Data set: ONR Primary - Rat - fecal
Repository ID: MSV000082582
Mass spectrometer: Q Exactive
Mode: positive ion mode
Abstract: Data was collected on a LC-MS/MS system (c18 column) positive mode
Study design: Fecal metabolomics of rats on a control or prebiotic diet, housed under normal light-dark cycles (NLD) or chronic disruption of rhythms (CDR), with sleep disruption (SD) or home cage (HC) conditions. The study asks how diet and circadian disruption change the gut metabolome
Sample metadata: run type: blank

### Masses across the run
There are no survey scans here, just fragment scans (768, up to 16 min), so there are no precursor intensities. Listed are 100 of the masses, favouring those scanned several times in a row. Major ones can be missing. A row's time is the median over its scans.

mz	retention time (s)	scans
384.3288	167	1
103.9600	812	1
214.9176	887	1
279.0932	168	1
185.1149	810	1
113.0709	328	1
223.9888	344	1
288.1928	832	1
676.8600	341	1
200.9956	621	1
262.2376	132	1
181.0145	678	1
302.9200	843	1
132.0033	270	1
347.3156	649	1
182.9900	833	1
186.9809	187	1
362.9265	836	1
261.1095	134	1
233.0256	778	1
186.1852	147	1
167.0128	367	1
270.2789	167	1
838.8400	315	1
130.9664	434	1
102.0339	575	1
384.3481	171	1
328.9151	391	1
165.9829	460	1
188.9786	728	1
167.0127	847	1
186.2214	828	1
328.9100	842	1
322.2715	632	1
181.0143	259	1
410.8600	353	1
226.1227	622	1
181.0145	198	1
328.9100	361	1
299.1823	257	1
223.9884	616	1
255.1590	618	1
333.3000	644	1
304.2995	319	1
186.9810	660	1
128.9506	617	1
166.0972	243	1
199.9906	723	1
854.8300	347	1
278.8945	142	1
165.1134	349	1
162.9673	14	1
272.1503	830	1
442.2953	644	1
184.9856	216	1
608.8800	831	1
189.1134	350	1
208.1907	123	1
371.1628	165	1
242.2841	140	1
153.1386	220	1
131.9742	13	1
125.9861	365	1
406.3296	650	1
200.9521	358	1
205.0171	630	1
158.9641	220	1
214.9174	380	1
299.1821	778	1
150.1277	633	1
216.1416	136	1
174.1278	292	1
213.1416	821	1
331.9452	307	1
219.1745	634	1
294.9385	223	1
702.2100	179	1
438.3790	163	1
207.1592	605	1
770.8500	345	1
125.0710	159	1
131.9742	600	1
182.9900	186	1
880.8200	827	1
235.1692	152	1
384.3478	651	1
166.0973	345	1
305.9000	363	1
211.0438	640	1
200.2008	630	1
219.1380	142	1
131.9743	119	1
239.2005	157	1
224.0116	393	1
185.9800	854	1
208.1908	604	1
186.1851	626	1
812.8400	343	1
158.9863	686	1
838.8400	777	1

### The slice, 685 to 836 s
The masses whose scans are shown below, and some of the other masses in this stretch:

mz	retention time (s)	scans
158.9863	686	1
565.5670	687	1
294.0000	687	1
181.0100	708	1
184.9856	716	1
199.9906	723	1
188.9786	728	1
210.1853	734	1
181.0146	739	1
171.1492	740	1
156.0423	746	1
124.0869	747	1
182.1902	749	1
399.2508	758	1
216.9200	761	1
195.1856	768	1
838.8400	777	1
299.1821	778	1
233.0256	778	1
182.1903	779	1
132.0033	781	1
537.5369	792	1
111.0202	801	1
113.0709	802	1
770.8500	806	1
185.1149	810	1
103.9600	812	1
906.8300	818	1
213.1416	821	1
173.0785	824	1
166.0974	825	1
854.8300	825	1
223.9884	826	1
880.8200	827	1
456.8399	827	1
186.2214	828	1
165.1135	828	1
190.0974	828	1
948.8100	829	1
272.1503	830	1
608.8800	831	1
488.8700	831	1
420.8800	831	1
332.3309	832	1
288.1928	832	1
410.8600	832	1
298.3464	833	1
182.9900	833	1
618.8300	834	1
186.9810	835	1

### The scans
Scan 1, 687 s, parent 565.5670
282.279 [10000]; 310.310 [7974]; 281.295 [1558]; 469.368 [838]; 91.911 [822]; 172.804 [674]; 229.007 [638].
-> Tentatively N-[2-(hexadecanoylamino)ethyl]octadecanamide, CCCCCCCCCCCCCCCCCC(=O)NCCNC(=O)CCCCCCCCCCCCCCC or a related isomer (C36H72N2O2, [M+H]+).
Possible structures for C36H72N2O2 [M+H]+ (probability):
N-[2-(hexadecanoylamino)ethyl]octadecanamide, CCCCCCCCCCCCCCCCCC(=O)NCCNC(=O)CCCCCCCCCCCCCCC (0.41)
other (0.59)
Assigned peaks:
310.310 C20H40NO+
282.279 C18H36NO+
281.295 C18H37N2+

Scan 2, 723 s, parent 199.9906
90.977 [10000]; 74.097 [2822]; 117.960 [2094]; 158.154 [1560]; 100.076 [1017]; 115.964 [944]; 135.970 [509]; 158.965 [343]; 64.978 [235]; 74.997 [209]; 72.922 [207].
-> Likely inorganic or metal-containing ion.

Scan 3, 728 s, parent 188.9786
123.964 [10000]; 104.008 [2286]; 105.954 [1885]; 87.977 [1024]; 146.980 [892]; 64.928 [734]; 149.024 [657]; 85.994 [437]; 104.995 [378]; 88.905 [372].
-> Likely inorganic or metal-containing ion.

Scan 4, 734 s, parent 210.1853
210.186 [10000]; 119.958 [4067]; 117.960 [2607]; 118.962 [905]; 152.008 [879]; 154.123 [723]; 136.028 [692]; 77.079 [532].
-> Neutral losses: C4H8 to 154.123. Formula: undetermined. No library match.

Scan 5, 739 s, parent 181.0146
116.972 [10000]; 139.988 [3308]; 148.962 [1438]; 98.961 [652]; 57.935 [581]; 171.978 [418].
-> Likely inorganic or metal-containing ion.

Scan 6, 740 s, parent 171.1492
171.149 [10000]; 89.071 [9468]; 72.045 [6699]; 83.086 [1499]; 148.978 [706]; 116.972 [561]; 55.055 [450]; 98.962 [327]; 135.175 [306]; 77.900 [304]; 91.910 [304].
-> Ion C9H19N2O+, likely [M+H]+ of C9H18N2O; structure open.
Possible structures for C9H18N2O [M+H]+ (probability):
3-Cyclohexyl-1,1-dimethylurea, CN(C)C(=O)NC1CCCCC1 (0.14)
other (0.86)
Assigned peaks:
171.149 C9H19N2O+ precursor
89.071 C3H9N2O+ (C6H10 lost)
83.086 C6H11+ (C3H8N2O lost)
72.045 C3H6NO+ (C6H13N lost)
55.055 C4H7+ (C5H12N2O lost)

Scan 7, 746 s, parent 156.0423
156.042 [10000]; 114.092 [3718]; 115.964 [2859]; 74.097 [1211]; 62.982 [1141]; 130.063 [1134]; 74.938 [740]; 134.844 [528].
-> Best ion formula, uncertain: C5H11KNO2+. This ion alone may not settle the call.

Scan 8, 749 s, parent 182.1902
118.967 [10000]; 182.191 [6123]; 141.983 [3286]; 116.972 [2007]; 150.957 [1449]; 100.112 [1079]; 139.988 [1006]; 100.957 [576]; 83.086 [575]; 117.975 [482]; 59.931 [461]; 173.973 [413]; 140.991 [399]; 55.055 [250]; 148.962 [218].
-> Composition C12H24N+; not identified further. Some main peaks are unassigned, so the spectrum may be mixed.

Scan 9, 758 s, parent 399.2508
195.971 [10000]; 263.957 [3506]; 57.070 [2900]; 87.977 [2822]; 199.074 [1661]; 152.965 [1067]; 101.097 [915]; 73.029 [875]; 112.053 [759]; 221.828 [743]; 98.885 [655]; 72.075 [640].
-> Composition C18H40O7P+; not identified further. Some main peaks are unassigned, so the spectrum may be mixed.

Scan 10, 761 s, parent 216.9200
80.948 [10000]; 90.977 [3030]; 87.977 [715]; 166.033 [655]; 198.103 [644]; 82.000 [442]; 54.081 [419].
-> Likely inorganic or metal-containing ion.

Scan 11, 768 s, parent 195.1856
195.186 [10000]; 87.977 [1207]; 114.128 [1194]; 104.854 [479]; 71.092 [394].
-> Best ion formula, uncertain: C12H23N2+.

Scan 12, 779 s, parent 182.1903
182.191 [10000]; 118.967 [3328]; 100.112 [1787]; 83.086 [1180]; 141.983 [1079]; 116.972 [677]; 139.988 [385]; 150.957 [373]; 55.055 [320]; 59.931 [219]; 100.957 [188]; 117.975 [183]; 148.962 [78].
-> Composition C12H24N+; not identified further.

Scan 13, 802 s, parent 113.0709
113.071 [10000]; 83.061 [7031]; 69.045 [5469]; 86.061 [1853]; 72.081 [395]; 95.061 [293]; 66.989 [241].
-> Ion C5H9N2O+, likely [M+H]+ of C5H8N2O; structure open.
Assigned peaks:
113.071 C5H9N2O+ precursor
95.061 C5H7N2+ (H2O lost)
86.061 C4H8NO+ (HCN lost)
83.061 C4H7N2+ (CH2O lost)
69.045 C3H5N2+ (C2H4O lost)

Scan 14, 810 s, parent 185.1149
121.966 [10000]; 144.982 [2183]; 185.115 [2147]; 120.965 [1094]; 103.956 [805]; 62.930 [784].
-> Likely inorganic or metal-containing ion.

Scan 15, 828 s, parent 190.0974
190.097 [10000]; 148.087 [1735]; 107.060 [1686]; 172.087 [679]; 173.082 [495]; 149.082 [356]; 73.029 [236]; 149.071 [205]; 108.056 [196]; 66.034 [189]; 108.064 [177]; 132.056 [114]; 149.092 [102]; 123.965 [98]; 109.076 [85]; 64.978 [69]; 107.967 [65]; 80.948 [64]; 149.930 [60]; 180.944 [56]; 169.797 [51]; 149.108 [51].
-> Ion C10H12N3O+, likely [M+H]+ of C10H11N3O; structure open.
Possible structures for C10H11N3O [M+H]+ (probability):
Cc1cc(C)n2c(=O)cc(C)nc2n1 (in silico) (0.10)
other (0.90)
Assigned peaks:
190.097 C10H12N3O+ precursor
172.087 C10H10N3+ (H2O lost)
149.071 C8H9N2O+ (C2H3N lost)
148.087 C8H10N3+ (C2H2O lost)
132.056 C7H6N3+ (C3H6O lost)
109.076 C6H9N2+ (C4H3NO lost)
108.056 C5H6N3+ (C5H6O lost)
107.060 C6H7N2+ (C4H5NO lost)
66.034 C4H4N+ (C6H8N2O lost)

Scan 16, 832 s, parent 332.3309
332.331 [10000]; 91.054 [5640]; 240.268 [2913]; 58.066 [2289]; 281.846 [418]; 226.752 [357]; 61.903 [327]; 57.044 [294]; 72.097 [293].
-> [M]+ of C23H42N; probably Benzyl-dimethyl-tetradecylammonium, CCCCCCCCCCCCCC[N+](C)(C)Cc1ccccc1 or a near isomer. Class: Benzene and substituted derivatives.
Assigned peaks:
332.331 C23H42N+ precursor
240.268 C16H34N+ (C7H8 lost)
91.054 C7H7+
58.066 C3H8N+

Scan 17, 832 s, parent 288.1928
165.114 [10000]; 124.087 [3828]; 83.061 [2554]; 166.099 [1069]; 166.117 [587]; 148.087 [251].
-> Formula: undetermined. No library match.

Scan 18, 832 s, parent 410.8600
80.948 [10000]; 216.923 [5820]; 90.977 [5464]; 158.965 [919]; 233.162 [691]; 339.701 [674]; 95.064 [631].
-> Likely inorganic or metal-containing ion.

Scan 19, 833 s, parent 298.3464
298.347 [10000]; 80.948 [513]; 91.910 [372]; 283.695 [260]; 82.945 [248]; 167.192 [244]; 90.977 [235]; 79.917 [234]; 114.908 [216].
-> Best ion formula, uncertain: C20H44N+.

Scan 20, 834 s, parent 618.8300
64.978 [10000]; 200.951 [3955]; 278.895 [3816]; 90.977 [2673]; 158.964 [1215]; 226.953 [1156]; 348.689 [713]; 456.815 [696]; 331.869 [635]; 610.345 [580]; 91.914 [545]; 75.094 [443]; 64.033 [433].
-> Likely inorganic or metal-containing ion.

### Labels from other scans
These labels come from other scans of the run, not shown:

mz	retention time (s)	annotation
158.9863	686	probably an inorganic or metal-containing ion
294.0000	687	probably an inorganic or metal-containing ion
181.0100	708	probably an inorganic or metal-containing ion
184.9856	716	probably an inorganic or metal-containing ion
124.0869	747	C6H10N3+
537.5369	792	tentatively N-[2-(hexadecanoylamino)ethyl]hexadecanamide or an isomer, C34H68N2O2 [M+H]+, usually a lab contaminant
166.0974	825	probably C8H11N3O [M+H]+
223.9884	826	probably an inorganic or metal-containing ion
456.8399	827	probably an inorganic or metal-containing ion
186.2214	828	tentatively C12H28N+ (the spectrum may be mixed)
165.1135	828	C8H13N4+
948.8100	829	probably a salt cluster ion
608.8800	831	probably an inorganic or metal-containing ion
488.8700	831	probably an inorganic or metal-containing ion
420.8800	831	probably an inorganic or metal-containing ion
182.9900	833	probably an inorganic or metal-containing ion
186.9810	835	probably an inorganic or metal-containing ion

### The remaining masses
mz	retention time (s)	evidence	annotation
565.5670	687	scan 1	tentatively N-[2-(hexadecanoylamino)ethyl]octadecanamide or an isomer, C36H72N2O2 [M+H]+, usually a lab contaminant
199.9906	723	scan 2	probably an inorganic or metal-containing ion
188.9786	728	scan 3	probably an inorganic or metal-containing ion
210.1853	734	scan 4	no label
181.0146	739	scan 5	probably an inorganic or metal-containing ion
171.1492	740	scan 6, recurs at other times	probably C9H18N2O [M+H]+ (perhaps background, or a peak's tail)
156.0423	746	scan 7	tentatively C5H11KNO2+
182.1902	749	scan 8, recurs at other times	probably C12H24N+ (the spectrum may be mixed) (perhaps background, or a peak's tail)
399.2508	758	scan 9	probably C18H40O7P+ (the spectrum may be mixed)
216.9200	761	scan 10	probably an inorganic or metal-containing ion
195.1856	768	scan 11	tentatively C12H23N2+
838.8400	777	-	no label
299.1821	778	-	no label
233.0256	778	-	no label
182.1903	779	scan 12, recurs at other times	probably C12H24N+ (perhaps background, or a peak's tail)
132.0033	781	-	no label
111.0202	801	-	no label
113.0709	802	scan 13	probably C5H8N2O [M+H]+
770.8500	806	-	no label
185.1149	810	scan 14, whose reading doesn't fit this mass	no label
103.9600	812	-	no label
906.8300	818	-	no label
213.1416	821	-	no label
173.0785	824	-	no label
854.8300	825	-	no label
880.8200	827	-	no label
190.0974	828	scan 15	probably C10H11N3O [M+H]+
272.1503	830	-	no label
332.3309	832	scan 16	likely Benzyl-dimethyl-tetradecylammonium or an isomer, C23H42N [M]+, usually a lab contaminant
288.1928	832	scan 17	no label
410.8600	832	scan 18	probably an inorganic or metal-containing ion
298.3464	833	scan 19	tentatively C20H44N+
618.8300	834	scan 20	probably an inorganic or metal-containing ion